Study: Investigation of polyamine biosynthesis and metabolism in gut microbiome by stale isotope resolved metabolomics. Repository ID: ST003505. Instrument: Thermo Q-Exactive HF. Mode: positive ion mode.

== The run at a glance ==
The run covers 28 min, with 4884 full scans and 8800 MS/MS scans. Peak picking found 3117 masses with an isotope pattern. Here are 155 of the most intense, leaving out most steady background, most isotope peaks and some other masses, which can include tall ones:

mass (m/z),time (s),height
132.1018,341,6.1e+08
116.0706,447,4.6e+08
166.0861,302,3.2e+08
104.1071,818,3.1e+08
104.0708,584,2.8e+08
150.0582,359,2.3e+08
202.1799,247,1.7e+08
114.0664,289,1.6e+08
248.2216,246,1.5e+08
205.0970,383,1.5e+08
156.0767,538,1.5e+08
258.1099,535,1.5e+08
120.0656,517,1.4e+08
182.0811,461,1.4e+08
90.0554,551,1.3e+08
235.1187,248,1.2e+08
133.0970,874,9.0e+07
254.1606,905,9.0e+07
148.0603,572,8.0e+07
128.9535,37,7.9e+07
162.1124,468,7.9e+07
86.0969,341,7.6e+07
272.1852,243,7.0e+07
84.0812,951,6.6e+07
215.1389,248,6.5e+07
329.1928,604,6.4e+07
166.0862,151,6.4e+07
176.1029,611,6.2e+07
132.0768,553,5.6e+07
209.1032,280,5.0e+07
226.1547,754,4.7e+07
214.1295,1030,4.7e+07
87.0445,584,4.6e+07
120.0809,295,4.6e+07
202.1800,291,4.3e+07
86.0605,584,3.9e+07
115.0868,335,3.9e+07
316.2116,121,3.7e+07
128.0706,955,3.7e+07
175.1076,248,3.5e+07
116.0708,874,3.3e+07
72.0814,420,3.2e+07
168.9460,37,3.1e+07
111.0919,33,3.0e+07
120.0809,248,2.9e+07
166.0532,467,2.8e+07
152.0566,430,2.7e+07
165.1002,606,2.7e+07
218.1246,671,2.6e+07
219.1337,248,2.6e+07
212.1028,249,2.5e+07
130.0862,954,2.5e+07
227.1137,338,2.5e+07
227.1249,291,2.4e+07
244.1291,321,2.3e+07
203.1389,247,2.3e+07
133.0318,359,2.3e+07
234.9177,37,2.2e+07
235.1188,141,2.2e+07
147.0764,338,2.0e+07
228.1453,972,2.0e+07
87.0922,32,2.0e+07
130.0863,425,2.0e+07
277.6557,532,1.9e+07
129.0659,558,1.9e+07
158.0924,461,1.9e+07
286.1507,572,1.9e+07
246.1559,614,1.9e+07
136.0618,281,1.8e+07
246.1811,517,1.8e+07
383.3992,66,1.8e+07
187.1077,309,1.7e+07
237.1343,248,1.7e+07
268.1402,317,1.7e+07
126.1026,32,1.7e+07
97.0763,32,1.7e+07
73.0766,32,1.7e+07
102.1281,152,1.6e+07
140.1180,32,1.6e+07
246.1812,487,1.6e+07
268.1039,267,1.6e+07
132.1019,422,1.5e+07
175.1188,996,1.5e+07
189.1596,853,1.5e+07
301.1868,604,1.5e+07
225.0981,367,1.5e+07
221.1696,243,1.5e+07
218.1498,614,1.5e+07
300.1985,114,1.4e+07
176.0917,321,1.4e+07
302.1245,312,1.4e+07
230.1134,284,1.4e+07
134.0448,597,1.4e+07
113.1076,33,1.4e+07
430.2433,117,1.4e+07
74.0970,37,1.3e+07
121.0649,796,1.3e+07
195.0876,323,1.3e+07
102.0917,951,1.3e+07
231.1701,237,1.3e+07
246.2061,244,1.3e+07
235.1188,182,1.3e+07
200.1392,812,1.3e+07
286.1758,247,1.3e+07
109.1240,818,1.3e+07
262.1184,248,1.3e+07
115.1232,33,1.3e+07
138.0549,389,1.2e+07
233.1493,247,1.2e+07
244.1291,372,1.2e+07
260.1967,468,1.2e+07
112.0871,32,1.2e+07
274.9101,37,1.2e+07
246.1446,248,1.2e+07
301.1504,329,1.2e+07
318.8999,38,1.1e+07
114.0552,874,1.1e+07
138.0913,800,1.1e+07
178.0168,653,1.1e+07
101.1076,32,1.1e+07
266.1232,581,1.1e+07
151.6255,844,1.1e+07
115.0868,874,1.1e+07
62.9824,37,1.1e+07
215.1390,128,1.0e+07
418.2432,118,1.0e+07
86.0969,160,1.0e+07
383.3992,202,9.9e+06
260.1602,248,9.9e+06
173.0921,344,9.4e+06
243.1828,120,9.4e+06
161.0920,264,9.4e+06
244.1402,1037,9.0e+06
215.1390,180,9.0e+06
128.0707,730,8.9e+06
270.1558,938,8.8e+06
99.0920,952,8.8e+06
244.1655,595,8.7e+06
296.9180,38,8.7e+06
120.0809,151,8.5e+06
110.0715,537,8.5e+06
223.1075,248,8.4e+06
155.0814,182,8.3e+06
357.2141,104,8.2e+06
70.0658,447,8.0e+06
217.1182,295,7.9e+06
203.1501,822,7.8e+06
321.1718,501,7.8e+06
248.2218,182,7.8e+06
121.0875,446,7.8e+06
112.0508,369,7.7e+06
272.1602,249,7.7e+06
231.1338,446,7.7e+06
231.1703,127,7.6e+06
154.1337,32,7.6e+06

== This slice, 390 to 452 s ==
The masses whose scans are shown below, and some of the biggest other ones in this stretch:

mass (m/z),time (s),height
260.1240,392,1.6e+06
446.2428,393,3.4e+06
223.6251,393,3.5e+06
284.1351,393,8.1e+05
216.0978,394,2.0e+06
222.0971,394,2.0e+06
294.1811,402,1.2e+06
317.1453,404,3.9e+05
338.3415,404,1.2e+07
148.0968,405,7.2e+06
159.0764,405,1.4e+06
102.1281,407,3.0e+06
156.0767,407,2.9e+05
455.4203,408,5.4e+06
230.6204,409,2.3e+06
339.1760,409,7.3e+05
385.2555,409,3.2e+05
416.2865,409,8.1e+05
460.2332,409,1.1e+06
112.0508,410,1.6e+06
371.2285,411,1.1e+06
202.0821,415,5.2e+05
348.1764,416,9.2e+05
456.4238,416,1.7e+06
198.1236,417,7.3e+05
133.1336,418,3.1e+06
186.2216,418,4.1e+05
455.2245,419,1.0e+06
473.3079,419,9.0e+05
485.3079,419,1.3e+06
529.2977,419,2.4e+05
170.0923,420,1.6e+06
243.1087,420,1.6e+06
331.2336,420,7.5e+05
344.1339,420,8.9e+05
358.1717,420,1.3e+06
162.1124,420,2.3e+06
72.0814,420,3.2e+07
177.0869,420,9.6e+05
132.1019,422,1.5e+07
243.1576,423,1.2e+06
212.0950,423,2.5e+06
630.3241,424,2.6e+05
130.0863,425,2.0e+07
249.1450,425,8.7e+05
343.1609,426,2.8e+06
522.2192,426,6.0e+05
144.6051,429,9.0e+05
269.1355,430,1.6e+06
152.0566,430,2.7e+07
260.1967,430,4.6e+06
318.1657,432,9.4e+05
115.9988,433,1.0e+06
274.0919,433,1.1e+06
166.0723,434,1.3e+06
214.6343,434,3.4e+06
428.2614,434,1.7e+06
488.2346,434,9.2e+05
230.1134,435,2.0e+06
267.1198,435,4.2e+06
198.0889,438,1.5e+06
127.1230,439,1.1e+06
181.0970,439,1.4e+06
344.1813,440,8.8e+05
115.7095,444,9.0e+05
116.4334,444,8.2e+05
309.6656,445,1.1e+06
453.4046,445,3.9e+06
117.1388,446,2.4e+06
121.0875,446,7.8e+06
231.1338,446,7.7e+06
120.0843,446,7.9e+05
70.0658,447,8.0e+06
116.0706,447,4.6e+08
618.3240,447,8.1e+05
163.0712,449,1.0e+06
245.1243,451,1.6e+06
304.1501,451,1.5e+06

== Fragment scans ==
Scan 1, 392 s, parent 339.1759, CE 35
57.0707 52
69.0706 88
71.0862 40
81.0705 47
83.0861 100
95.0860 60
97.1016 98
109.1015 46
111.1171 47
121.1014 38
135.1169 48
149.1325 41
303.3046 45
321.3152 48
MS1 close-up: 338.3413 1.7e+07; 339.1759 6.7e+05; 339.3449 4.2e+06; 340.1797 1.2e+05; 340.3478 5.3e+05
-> Formula candidates: C13H27N2O8+ 0.56. Under C13H27N2O8+: peaks explained: 149.1325 C11H17+, 135.1169 C10H15+, 121.1014 C9H13+, 111.1171 C8H15+, 109.1015 C8H13+, 97.1016 C7H13+, 95.0860 C7H11+, 83.0861 C6H11+, 81.0705 C6H9+, 71.0862 C5H11+, 69.0706 C5H9+, 57.0707 C4H9+. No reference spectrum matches. The spectrum may be mixed.

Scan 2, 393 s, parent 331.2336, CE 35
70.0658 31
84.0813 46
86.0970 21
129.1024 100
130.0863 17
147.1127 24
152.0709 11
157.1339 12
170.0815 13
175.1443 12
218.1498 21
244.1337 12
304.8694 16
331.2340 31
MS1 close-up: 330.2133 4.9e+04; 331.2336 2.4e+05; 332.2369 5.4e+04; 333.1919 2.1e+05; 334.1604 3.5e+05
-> Likely formula C15H30N4O4 ([M+H]+, ion C15H31N4O4+). Likely class: Polypeptides.
Peak assignments:
70.0658 C4H8N+
84.0813 C5H10N+
86.0970 C5H12N+
129.1024 C6H13N2O+
130.0863 C6H12NO2+
147.1127 C6H15N2O2+ loss of C9H16N2O2
152.0709 C8H10NO2+
157.1339 C8H17N2O+ loss of C7H14N2O3
170.0815 C8H12NO3+ loss of C7H19N3O
175.1443 C8H19N2O2+ loss of C7H12N2O2
218.1498 C9H20N3O3+ loss of C6H11NO
331.2340 precursor

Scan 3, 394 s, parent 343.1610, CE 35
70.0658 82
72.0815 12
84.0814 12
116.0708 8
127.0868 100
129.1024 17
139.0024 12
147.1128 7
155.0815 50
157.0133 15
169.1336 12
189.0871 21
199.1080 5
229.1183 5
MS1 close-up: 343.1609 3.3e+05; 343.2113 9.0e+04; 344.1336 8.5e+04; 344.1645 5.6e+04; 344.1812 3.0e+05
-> Likely formula C14H22N4O6 ([M+H]+, ion C14H23N4O6+).
Peak assignments:
70.0658 C4H8N+
72.0815 C4H10N+
84.0814 C5H10N+
116.0708 C5H10NO2+
127.0868 C6H11N2O+
129.1024 C6H13N2O+
147.1128 C6H15N2O2+ loss of C8H8N2O4
155.0815 C7H11N2O2+ loss of C7H12N2O4
157.0133 C6H5O5+ loss of C8H18N4O
169.1336 C9H17N2O+ loss of C5H6N2O5
189.0871 C7H13N2O4+ loss of C7H10N2O2
199.1080 C9H15N2O3+ loss of C5H8N2O3
229.1183 C10H17N2O4+ loss of C4H6N2O2
Candidates for C14H22N4O6 [M+H]+, with the chance of each:
NCC(=O)N1CCCC1C(=O)N1CC(O)CC1C(=O)NCC(=O)O (in silico) 0.20
other 0.80

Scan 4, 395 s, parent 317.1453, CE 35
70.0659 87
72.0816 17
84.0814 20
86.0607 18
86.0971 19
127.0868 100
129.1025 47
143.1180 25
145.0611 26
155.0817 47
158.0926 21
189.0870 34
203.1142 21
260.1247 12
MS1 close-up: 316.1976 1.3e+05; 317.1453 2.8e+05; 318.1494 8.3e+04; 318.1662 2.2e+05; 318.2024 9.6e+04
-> Likely formula C12H20N4O6 ([M+H]+, ion C12H21N4O6+).
Peak assignments:
70.0659 C4H8N+
72.0816 C4H10N+
84.0814 C5H10N+
86.0607 C4H8NO+
86.0971 C5H12N+
127.0868 C6H11N2O+ loss of C6H10N2O5
129.1025 C6H13N2O+ loss of C6H8N2O5
143.1180 C7H15N2O+ loss of C5H6N2O5
145.0611 C5H9N2O3+ loss of C7H12N2O3
155.0817 C7H11N2O2+ loss of C5H10N2O4
158.0926 C6H12N3O2+ loss of C6H9NO4
189.0870 C7H13N2O4+ loss of C5H8N2O2
203.1142 C7H15N4O3+ loss of C5H6O3
260.1247 C10H18N3O5+ loss of C2H3NO
Candidates for C12H20N4O6 [M+H]+, with the chance of each:
NCC(=O)N1CCCC1C(=O)NC(CO)C(=O)NCC(=O)O (in silico) 0.14
other 0.86

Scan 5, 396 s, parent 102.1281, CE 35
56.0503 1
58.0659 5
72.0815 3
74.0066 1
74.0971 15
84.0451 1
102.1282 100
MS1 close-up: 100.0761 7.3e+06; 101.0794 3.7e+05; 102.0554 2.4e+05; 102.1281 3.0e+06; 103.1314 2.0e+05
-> Likely formula C6H15N ([M+H]+, ion C6H16N+).
Peak assignments:
58.0659 C3H8N+ loss of C3H8
72.0815 C4H10N+ loss of C2H6
74.0971 C4H12N+ loss of C2H4
102.1282 precursor
Candidates for C6H15N [M+H]+, with the chance of each:
Triethylamine, CCN(CC)CC 0.45
other 0.55

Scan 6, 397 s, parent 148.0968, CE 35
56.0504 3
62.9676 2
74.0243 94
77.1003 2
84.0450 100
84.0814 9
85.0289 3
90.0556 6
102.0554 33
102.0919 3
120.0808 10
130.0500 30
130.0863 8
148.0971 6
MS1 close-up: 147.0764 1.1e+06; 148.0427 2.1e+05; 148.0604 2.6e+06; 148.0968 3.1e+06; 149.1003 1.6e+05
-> Ion formula C6H14NO3+; adduct and structure open. Likely class: Carboxylic acids and derivatives.
Peak assignments:
74.0243 C2H4NO2+ loss of C4H10O
84.0450 C4H6NO+
84.0814 C5H10N+ loss of CH2O2 + H2O
90.0556 C3H8NO2+ loss of C3H6O
102.0554 C4H8NO2+ loss of C2H6O
130.0863 C6H12NO2+ loss of H2O
148.0971 precursor

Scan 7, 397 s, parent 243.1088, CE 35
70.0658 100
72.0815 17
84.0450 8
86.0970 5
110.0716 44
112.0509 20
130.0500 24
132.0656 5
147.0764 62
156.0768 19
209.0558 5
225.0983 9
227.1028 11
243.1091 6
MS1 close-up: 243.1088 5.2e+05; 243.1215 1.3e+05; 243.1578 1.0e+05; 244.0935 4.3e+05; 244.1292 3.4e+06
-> Ion formula C9H15N4O4+; adduct and structure open. Likely class: Carboxylic acids and derivatives.
Peak assignments:
70.0658 C4H8N+ loss of C5H7N3O4
72.0815 C4H10N+ loss of C5H5N3O4
84.0450 C4H6NO+ loss of C5H9N3O3
86.0970 C5H12N+ loss of C4H3N3O4
110.0716 C5H8N3+ loss of C4H7NO4
112.0509 C4H6N3O+ loss of C5H9NO3
130.0500 C5H8NO3+ loss of C4H7N3O
132.0656 C5H10NO3+ loss of C4H5N3O
147.0764 C5H11N2O3+ loss of C4H4N2O
156.0768 C6H10N3O2+ loss of C3H5NO2
225.0983 C9H13N4O3+ loss of H2O
243.1091 precursor

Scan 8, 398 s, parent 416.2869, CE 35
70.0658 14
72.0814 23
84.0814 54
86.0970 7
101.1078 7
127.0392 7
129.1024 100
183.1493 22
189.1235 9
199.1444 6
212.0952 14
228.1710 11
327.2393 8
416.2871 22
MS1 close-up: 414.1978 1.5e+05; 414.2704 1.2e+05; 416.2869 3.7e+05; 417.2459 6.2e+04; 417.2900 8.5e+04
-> Likely formula C19H37N5O5 ([M+H]+, ion C19H38N5O5+).
Peak assignments:
70.0658 C4H8N+
72.0814 C4H10N+
84.0814 C5H10N+
86.0970 C5H12N+
101.1078 C5H13N2+
127.0392 C6H7O3+
129.1024 C6H13N2O+
183.1493 C10H19N2O+
189.1235 C8H17N2O3+
199.1444 C10H19N2O2+
212.0952 C13H12N2O+•
228.1710 C11H22N3O2+ loss of C8H16N2O3
327.2393 C16H31N4O3+ loss of C3H7NO2
416.2871 precursor
Candidates for C19H37N5O5 [M+H]+, with the chance of each:
CC(NC(=O)C(NC(=O)C(NC(=O)C(N)CCCCN)C(C)C)C(C)C)C(=O)O (in silico) 0.19
other 0.81

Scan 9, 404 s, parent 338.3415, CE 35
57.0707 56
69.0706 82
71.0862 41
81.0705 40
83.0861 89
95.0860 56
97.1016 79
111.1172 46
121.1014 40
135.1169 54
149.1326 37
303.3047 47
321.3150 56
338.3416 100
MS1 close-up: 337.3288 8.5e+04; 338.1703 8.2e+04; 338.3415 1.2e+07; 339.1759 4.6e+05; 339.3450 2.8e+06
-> Likely formula C22H43NO ([M+H]+, ion C22H44NO+). Likely class: Fatty Acyls.
Peak assignments:
57.0707 C4H9+
69.0706 C5H9+
71.0862 C5H11+
81.0705 C6H9+
83.0861 C6H11+
95.0860 C7H11+
97.1016 C7H13+
111.1172 C8H15+
121.1014 C9H13+
135.1169 C10H15+
149.1326 C11H17+
303.3047 C22H39+ loss of H2O + NH3
321.3150 C22H41O+ loss of NH3
338.3416 precursor

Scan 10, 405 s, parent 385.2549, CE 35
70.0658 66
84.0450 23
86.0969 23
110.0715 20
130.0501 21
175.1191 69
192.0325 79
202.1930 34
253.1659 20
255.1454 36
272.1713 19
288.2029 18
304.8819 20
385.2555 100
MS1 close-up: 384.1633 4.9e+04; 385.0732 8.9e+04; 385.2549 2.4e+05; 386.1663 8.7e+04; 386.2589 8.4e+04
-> Tentatively Ile-Pro-Arg, CCC(C)C(N)C(=O)N1CCCC1C(=O)NC(CCCN=C(N)N)C(=O)O or a related isomer (C17H32N6O4, [M+H]+).
Peak assignments:
70.0658 C4H8N+
84.0450 C4H6NO+
86.0969 C5H12N+
110.0715 C5H8N3+
130.0501 C5H8NO3+
175.1191 C6H15N4O2+
253.1659 C12H21N4O2+ loss of C5H12N2O2
255.1454 C11H19N4O3+ loss of C6H14N2O
288.2029 C12H26N5O3+ loss of C5H7NO
385.2555 precursor
Candidates for C17H32N6O4 [M+H]+, with the chance of each:
Ile-Pro-Arg, CCC(C)C(N)C(=O)N1CCCC1C(=O)NC(CCCN=C(N)N)C(=O)O 0.18
leucylprolylarginine, CC(C)CC(N)C(=O)N1CCCC1C(=O)NC(CCCN=C(N)N)C(=O)O 0.09
other 0.73

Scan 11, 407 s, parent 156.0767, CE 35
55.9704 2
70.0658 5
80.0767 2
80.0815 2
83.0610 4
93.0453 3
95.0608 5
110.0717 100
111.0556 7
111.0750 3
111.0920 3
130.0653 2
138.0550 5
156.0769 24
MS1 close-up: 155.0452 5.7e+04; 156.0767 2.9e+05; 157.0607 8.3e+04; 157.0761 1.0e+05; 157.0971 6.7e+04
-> Ion formula C6H10N3O2+; adduct and structure open. Likely class: Carboxylic acids and derivatives. May be an in-source fragment.
Peak assignments:
70.0658 C4H8N+ loss of C2H2N2O2
95.0608 C5H7N2+ loss of CH3NO2
110.0717 C5H8N3+ loss of CH2O2
111.0556 C5H7N2O+ loss of CH3NO
156.0769 precursor

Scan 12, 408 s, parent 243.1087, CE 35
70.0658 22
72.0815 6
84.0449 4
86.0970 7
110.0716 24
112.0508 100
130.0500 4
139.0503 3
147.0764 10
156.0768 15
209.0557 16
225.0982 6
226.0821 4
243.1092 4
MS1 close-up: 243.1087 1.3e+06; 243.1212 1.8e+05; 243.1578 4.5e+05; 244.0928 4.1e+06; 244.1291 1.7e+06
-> Ion formula C9H15N4O4+; adduct and structure open.
Peak assignments:
70.0658 C4H8N+ loss of C5H7N3O4
72.0815 C4H10N+ loss of C5H5N3O4
86.0970 C5H12N+ loss of C4H3N3O4
110.0716 C5H8N3+ loss of C4H7NO4
112.0508 C4H6N3O+ loss of C5H9NO3
130.0500 C5H8NO3+ loss of C4H7N3O
147.0764 C5H11N2O3+ loss of C4H4N2O
156.0768 C6H10N3O2+ loss of C3H5NO2
225.0982 C9H13N4O3+ loss of H2O
243.1092 precursor

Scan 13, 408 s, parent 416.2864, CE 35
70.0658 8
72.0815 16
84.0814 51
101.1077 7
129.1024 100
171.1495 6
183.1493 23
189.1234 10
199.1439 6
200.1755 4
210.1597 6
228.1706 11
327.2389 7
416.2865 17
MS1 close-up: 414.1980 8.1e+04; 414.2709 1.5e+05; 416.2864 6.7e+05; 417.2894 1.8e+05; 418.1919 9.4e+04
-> Likely formula C19H37N5O5 ([M+H]+, ion C19H38N5O5+). Likely class: Carboxylic acids and derivatives.
Peak assignments:
70.0658 C4H8N+
72.0815 C4H10N+
84.0814 C5H10N+
101.1077 C5H13N2+
129.1024 C6H13N2O+
171.1495 C9H19N2O+
183.1493 C10H19N2O+
189.1234 C8H17N2O3+
199.1439 C10H19N2O2+
200.1755 C10H22N3O+
210.1597 C11H20N3O+
228.1706 C11H22N3O2+ loss of C8H16N2O3
327.2389 C16H31N4O3+ loss of C3H7NO2
416.2865 precursor
Candidates for C19H37N5O5 [M+H]+, with the chance of each:
CC(NC(=O)C(NC(=O)C(NC(=O)C(N)CCCCN)C(C)C)C(C)C)C(=O)O (in silico) 0.19
other 0.81

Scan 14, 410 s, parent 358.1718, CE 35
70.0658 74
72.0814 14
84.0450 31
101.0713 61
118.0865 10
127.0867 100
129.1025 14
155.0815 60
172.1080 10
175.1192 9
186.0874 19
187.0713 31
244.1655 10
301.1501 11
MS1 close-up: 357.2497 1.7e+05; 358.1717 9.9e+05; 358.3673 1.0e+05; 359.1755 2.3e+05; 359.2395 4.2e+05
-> Likely formula C14H23N5O6 ([M+H]+, ion C14H24N5O6+).
Peak assignments:
70.0658 C4H8N+
72.0814 C4H10N+
84.0450 C4H6NO+
101.0713 C4H9N2O+
118.0865 C5H12NO2+
127.0867 C6H11N2O+
129.1025 C6H13N2O+
155.0815 C7H11N2O2+
172.1080 C7H14N3O2+ loss of C7H10N2O4
175.1192 C6H15N4O2+ loss of C8H9NO4
186.0874 C7H12N3O3+ loss of C7H12N2O3
187.0713 C7H11N2O4+ loss of C7H13N3O2
244.1655 C11H22N3O3+ loss of C3H2N2O3
Candidates for C14H23N5O6 [M+H]+, with the chance of each:
NCC(=O)N1CCCC1C(=O)NC(CCC(N)=O)C(=O)NCC(=O)O (in silico) 0.18
other 0.82

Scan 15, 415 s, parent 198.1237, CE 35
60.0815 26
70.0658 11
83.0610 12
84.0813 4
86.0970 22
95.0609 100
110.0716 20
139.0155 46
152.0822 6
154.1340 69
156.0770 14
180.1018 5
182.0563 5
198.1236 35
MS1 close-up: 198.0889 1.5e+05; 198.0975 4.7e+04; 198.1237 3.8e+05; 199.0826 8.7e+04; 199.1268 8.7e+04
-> Ion formula C9H16N3O2+; adduct and structure open.
Peak assignments:
60.0815 C3H10N+ loss of C6H6N2O2
70.0658 C4H8N+ loss of C5H8N2O2
83.0610 C4H7N2+ loss of C5H9NO2
84.0813 C5H10N+ loss of C4H6N2O2
86.0970 C5H12N+ loss of C4H4N2O2
95.0609 C5H7N2+ loss of C4H9NO2
110.0716 C5H8N3+ loss of C4H8O2
152.0822 C7H10N3O+ loss of C2H6O
154.1340 C8H16N3+ loss of CO2
156.0770 C6H10N3O2+ loss of C3H6
198.1236 precursor

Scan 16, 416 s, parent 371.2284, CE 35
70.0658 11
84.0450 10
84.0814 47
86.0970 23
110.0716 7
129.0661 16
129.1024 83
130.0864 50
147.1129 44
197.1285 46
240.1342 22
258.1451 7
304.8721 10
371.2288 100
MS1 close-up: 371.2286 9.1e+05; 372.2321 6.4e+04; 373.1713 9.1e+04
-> Ion formula C17H31N4O5+; adduct and structure open.
Peak assignments:
70.0658 C4H8N+
84.0450 C4H6NO+
84.0814 C5H10N+
86.0970 C5H12N+
110.0716 C5H8N3+
129.0661 C5H9N2O2+
129.1024 C6H13N2O+
130.0864 C6H12NO2+
147.1129 C6H15N2O2+
197.1285 C10H17N2O2+ loss of C7H14N2O3
240.1342 C11H18N3O3+ loss of C6H13NO2
258.1451 C11H20N3O4+ loss of C6H11NO
371.2288 precursor
Candidates, with the chance of each:
Pyroglutamylisoleucyllysine, CCC(C)C(NC(=O)C1CCC(=O)N1)C(=O)NC(CCCCN)C(=O)O as [M+H]+ 0.21
PyroGlu-Leu-Lys, CC(C)CC(NC(=O)C1CCC(=O)N1)C(=O)NC(CCCCN)C(=O)O as [M+H]+ 0.07
glutamylisoleucyllysine, CCC(C)C(NC(=O)C(N)CCC(=O)O)C(=O)NC(CCCCN)C(=O)O as [M+H-H2O]+ 0.04
glutamylleucyllysine, CC(C)CC(NC(=O)C(N)CCC(=O)O)C(=O)NC(CCCCN)C(=O)O as [M+H-H2O]+ 0.04
other 0.64

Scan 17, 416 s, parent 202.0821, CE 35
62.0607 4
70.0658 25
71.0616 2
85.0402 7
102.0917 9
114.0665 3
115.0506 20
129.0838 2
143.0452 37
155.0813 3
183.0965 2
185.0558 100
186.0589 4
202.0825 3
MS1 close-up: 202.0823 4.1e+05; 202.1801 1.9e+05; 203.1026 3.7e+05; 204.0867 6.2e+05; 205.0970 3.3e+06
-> Ion formula C7H12N3O4+; adduct and structure open.
Peak assignments:
62.0607 C2H8NO+ loss of C5H4N2O3
70.0658 C4H8N+ loss of C3H4N2O4
85.0402 C3H5N2O+ loss of C4H7NO3
102.0917 C5H12NO+ loss of C2N2O3
115.0506 C4H7N2O2+ loss of C3H5NO2
143.0452 C5H7N2O3+ loss of C2H5NO
185.0558 C7H9N2O4+ loss of NH3
202.0825 precursor

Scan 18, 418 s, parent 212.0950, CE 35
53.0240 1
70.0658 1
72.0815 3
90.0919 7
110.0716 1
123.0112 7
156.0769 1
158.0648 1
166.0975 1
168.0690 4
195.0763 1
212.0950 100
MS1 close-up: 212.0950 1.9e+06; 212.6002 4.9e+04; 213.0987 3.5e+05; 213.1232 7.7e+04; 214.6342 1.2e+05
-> Ion formula C7H18NO4S+; adduct and structure open. Likely class: Organic sulfonic acids and derivatives.
Peak assignments:
70.0658 C4H8N+
72.0815 C4H10N+ loss of C3H8O4S
90.0919 C4H12NO+ loss of C3H6O3S
123.0112 C3H7O3S+ loss of C4H11NO
158.0648 C7H12NOS+ loss of 3 H2O
168.0690 C5H14NO3S+ loss of C2H4O
212.0950 precursor

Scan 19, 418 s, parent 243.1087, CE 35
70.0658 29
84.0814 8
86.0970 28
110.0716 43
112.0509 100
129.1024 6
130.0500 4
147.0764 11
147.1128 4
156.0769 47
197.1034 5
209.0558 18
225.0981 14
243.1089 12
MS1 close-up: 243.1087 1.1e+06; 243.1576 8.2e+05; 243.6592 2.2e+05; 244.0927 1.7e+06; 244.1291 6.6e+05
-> Ion formula C9H15N4O4+; adduct and structure open.
Peak assignments:
70.0658 C4H8N+ loss of C5H7N3O4
84.0814 C5H10N+ loss of C4H5N3O4
86.0970 C5H12N+ loss of C4H3N3O4
110.0716 C5H8N3+ loss of C4H7NO4
112.0509 C4H6N3O+ loss of C5H9NO3
129.1024 C6H13N2O+ loss of C3H2N2O3
130.0500 C5H8NO3+ loss of C4H7N3O
147.0764 C5H11N2O3+ loss of C4H4N2O
147.1128 C6H15N2O2+ loss of C3N2O2
156.0769 C6H10N3O2+ loss of C3H5NO2
197.1034 C8H13N4O2+ loss of CH2O2
225.0981 C9H13N4O3+ loss of H2O
243.1089 precursor

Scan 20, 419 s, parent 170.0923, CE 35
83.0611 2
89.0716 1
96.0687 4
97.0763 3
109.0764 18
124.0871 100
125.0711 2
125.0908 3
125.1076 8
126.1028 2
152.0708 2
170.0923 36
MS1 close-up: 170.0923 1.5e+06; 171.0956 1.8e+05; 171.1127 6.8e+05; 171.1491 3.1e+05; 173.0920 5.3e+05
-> C7H11N3O2, seen as [M+H]+. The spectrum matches 1-Methyl-L-histidine, Cn1cnc(CC(N)C(=O)O)c1 (MSI level 2). Could also be 3-methylhistidine (Cn1cncc1CC(N)C(=O)O).
Peak assignments:
83.0611 C4H7N2+ loss of C3H5NO2
89.0716 C3H9N2O+ loss of C4H3NO
97.0763 C5H9N2+ loss of C2H3NO2
109.0764 C6H9N2+ loss of CH3NO2
124.0871 C6H10N3+ loss of CH2O2
125.0711 C6H9N2O+ loss of CH3NO
170.0923 precursor

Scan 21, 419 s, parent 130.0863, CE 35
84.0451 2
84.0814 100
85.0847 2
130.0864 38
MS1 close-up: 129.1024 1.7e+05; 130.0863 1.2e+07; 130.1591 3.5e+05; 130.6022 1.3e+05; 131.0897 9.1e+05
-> Ion formula C6H12NO2+; adduct and structure open. May be an in-source fragment.
Peak assignments:
84.0814 C5H10N+ loss of CH2O2
130.0864 precursor

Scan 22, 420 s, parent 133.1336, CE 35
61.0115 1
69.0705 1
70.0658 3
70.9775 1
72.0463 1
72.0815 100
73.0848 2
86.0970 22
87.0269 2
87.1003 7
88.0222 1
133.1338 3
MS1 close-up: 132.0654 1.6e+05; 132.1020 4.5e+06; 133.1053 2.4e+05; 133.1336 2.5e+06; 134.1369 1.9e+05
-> Likely formula C6H16N2O ([M+H]+, ion C6H17N2O+).
Peak assignments:
72.0815 C4H10N+ loss of C2H7NO
86.0970 C5H12N+ loss of CH5NO
133.1338 precursor
Candidates for C6H16N2O [M+H]+, with the chance of each:
2-(dimethylamino)-N,N-dimethylethanamine oxide, CN(C)CC[N+](C)(C)[O-] (in silico) 0.06
2-[2-(dimethylamino)ethoxy]ethanamine, CN(C)CCOCCN 0.05
other 0.89

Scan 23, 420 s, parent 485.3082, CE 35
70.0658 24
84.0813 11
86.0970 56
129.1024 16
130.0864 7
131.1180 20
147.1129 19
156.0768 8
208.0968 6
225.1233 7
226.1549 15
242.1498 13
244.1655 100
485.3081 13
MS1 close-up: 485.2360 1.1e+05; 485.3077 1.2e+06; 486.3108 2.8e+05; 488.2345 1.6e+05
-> Likely formula C22H40N6O6 ([M+H]+, ion C22H41N6O6+).
Peak assignments:
70.0658 C4H8N+
84.0813 C5H10N+
86.0970 C5H12N+
129.1024 C6H13N2O+
130.0864 C6H12NO2+
131.1180 C6H15N2O+
147.1129 C6H15N2O2+
156.0768 C6H10N3O2+
208.0968 C11H14NO3+
225.1233 C11H17N2O3+
226.1549 C11H20N3O2+
242.1498 C11H20N3O3+
244.1655 C11H22N3O3+
485.3081 precursor
Candidates for C22H40N6O6 [M+H]+, with the chance of each:
CCC(C)C(N)C(=O)NC(CCC(N)=O)C(=O)N1CCCC1C(=O)NC(CCCCN)C(=O)O (in silico) 0.17
CC(C)CC(N)C(=O)NC(CCC(N)=O)C(=O)N1CCCC1C(=O)NC(CCCCN)C(=O)O (in silico) 0.03
other 0.80

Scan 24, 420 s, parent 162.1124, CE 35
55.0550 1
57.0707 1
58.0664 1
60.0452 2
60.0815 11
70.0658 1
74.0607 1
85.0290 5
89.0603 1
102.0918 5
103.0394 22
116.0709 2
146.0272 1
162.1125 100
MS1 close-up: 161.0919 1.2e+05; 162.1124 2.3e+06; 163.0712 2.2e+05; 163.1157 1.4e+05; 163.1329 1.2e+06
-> Ion formula C7H16NO3+; adduct and structure open.
Peak assignments:
57.0707 C4H9+ loss of C3H7NO3
60.0452 C2H6NO+ loss of C5H10O2
60.0815 C3H10N+ loss of C4H6O3
85.0290 C4H5O2+
89.0603 C4H9O2+ loss of C3H7NO
102.0918 C5H12NO+ loss of C2H4O2
103.0394 C4H7O3+ loss of C3H9N
116.0709 C5H10NO2+ loss of C2H6O
162.1125 precursor

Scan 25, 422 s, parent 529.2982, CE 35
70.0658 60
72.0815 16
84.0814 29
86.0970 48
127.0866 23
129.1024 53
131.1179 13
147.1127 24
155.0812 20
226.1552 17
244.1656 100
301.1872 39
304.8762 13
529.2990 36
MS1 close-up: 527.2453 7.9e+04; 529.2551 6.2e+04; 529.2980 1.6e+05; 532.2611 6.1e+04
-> Likely formula C23H40N6O8 ([M+H]+, ion C23H41N6O8+).
Peak assignments:
70.0658 C4H8N+
72.0815 C4H10N+
84.0814 C5H10N+
86.0970 C5H12N+
127.0866 C6H11N2O+
129.1024 C6H13N2O+
131.1179 C6H15N2O+
147.1127 C6H15N2O2+
155.0812 C7H11N2O2+
226.1552 C11H20N3O2+
244.1656 C11H22N3O3+
301.1872 C13H25N4O4+
529.2990 precursor

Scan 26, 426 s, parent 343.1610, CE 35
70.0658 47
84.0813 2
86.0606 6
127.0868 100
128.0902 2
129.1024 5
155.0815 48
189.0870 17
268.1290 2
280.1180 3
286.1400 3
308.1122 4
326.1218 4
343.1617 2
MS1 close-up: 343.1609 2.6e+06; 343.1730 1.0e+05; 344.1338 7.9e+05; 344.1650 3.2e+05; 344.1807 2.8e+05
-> Likely formula C14H22N4O6 ([M+H]+, ion C14H23N4O6+). Likely class: Carboxylic acids and derivatives.
Peak assignments:
70.0658 C4H8N+
86.0606 C4H8NO+
127.0868 C6H11N2O+
129.1024 C6H13N2O+
155.0815 C7H11N2O2+ loss of C7H12N2O4
189.0870 C7H13N2O4+ loss of C7H10N2O2
343.1617 precursor
Candidates for C14H22N4O6 [M+H]+, with the chance of each:
NCC(=O)N1CCCC1C(=O)N1CC(O)CC1C(=O)NCC(=O)O (in silico) 0.20
other 0.80

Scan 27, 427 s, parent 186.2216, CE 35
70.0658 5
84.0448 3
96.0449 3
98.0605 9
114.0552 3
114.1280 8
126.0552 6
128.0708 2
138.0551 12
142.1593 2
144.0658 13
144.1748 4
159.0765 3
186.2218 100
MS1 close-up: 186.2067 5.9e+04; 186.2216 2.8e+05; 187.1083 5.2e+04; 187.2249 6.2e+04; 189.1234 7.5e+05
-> Best ion formula, uncertain: C12H28N+.

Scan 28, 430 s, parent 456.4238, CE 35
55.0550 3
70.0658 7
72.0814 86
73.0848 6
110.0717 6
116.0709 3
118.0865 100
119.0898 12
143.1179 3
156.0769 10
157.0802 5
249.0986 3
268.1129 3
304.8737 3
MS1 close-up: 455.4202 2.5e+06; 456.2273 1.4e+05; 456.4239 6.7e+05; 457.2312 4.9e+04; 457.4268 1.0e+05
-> Low-mass fragments fit 156.0769 C6H10N3O2+, 118.0865 C5H12NO2+, 110.0717 C5H8N3+, 72.0814 C4H10N+. Formula: undetermined. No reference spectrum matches.

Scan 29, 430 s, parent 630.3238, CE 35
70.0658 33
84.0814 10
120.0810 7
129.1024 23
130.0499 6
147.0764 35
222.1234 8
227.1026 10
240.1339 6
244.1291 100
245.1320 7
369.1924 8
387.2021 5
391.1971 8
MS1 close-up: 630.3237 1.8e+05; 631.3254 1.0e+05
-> Likely formula C30H43N7O8 ([M+H]+, ion C30H44N7O8+). Likely class: Polypeptides.
Peak assignments:
70.0658 C4H8N+
84.0814 C5H10N+
120.0810 C8H10N+
129.1024 C6H13N2O+
130.0499 C5H8NO3+
147.0764 C5H11N2O3+
222.1234 C11H16N3O2+
227.1026 C10H15N2O4+
244.1291 C10H18N3O4+
387.2021 C19H31O8+
Candidates for C30H43N7O8 [M+H]+, with the chance of each:
NCCCCC(NC(=O)C1CCC(=O)N1)C(=O)NC(Cc1ccccc1)C(=O)N1CCCC1C(=O)NC(CCC(N)=O)C(=O)O (in silico) 0.23
other 0.77

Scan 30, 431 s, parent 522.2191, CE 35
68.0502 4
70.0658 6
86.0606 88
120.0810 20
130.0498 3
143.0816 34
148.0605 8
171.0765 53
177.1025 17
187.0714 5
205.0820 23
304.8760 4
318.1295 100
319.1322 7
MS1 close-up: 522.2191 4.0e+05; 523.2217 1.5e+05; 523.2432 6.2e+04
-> Likely formula C23H31N5O9 ([M+H]+, ion C23H32N5O9+). Likely class: Carboxylic acids and derivatives.
Peak assignments:
68.0502 C4H6N+
70.0658 C4H8N+
86.0606 C4H8NO+
120.0810 C8H10N+
143.0816 C6H11N2O2+
148.0605 C5H10NO4+
171.0765 C7H11N2O3+
177.1025 C10H13N2O+
187.0714 C7H11N2O4+
205.0820 C7H13N2O5+
318.1295 C12H20N3O7+
Candidates for C23H31N5O9 [M+H]+, with the chance of each:
NCC(=O)NC(Cc1ccccc1)C(=O)N1CC(O)CC1C(=O)NCC(=O)NC(CCC(=O)O)C(=O)O (in silico) 0.20
other 0.80

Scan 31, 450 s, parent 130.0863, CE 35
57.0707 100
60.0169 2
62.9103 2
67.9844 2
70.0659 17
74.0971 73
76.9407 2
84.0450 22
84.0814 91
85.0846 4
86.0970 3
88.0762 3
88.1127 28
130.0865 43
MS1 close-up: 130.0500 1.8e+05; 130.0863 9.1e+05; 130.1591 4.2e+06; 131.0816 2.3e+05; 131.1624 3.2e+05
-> Likely formula C6H11NO2 ([M+H]+, ion C6H12NO2+).
Peak assignments:
57.0707 C4H9+ loss of C2H3NO2
70.0659 C4H8N+ loss of C2H4O2
74.0971 C4H12N+ loss of C2O2
84.0450 C4H6NO+ loss of C2H6O
84.0814 C5H10N+ loss of CH2O2
130.0865 precursor
Candidates for C6H11NO2 [M+H]+, with the chance of each:
2-iminohexanoic acid, CCCCC(=N)C(=O)O 0.04
2-imino-3-methylpentanoic acid, CCC(C)C(=N)C(=O)O 0.04
Pipecolic acid, O=C(O)C1CCCCN1 0.03
other 0.89

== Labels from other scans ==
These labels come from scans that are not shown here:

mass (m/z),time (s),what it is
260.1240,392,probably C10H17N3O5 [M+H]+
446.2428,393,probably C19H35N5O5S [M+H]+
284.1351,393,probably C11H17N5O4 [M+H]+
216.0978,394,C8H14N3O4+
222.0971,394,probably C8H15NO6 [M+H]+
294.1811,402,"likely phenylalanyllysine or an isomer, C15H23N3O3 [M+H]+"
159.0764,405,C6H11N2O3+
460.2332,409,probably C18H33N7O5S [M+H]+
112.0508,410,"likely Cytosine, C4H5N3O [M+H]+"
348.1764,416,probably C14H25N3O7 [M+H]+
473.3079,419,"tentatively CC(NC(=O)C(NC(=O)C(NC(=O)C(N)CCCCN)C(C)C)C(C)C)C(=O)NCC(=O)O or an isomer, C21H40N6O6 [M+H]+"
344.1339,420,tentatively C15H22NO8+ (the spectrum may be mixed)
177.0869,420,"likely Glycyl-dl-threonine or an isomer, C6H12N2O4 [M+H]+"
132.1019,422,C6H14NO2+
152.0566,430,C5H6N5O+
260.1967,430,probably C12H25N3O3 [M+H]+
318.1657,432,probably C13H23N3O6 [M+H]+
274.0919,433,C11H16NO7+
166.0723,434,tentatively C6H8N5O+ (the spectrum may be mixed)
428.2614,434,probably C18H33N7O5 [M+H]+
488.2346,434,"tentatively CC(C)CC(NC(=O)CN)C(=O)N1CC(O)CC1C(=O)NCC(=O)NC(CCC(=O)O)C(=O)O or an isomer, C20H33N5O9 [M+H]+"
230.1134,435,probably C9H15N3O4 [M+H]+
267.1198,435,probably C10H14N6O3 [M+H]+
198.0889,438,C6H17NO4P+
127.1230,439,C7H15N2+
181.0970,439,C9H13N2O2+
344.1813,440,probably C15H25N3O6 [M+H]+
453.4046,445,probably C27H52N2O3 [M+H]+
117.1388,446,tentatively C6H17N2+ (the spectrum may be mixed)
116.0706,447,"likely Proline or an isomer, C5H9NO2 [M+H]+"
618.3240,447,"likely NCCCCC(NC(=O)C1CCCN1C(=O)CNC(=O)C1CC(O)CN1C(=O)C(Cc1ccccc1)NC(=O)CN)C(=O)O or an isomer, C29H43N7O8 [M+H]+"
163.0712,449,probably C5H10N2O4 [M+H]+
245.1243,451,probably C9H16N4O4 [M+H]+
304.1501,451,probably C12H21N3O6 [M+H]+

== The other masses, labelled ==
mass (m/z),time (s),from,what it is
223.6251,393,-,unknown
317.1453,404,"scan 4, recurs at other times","probably C12H20N4O6 [M+H]+ (perhaps background, or a peak's tail)"
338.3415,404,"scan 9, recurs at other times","probably C22H43NO [M+H]+ (perhaps background, or a peak's tail)"
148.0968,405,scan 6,C6H14NO3+
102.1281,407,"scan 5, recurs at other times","probably C6H15N [M+H]+ (perhaps background, or a peak's tail)"
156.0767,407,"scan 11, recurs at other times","C6H10N3O2+ (perhaps background, or a peak's tail)"
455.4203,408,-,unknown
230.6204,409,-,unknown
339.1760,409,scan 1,unknown
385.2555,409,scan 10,"tentatively Ile-Pro-Arg or an isomer, C17H32N6O4 [M+H]+"
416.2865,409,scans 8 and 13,probably C19H37N5O5 [M+H]+
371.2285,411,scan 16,C17H31N4O5+
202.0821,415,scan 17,C7H12N3O4+
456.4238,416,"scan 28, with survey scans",probably an isotope peak of 455.4203
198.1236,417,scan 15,C9H16N3O2+
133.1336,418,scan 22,probably C6H16N2O [M+H]+
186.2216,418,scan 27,tentatively C12H28N+
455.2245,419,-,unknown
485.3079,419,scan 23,probably C22H40N6O6 [M+H]+
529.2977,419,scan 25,probably C23H40N6O8 [M+H]+
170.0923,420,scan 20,"putatively 1-Methyl-L-histidine or an isomer, C7H11N3O2 [M+H]+"
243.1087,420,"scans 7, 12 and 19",C9H15N4O4+
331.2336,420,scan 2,probably C15H30N4O4 [M+H]+
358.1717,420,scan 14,probably C14H23N5O6 [M+H]+
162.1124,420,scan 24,C7H16NO3+
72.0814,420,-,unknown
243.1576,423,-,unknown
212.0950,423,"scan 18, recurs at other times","C7H18NO4S+ (perhaps background, or a peak's tail)"
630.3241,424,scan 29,probably C30H43N7O8 [M+H]+
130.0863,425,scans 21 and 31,probably C6H11NO2 [M+H]+
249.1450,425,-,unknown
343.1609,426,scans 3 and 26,probably C14H22N4O6 [M+H]+
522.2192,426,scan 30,probably C23H31N5O9 [M+H]+
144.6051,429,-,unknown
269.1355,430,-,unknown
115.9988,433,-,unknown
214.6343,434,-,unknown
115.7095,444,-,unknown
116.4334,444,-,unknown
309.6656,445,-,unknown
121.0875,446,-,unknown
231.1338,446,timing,probably [2M+H]+ of the molecule that gives 116.0706 (likely Proline or an isomer)
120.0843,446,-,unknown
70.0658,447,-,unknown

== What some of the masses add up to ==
- At 447 s, 2 masses probably come from one molecule, likely Proline or an isomer (C5H9NO2): 116.0706 [M+H]+ and 231.1338 [2M+H]+.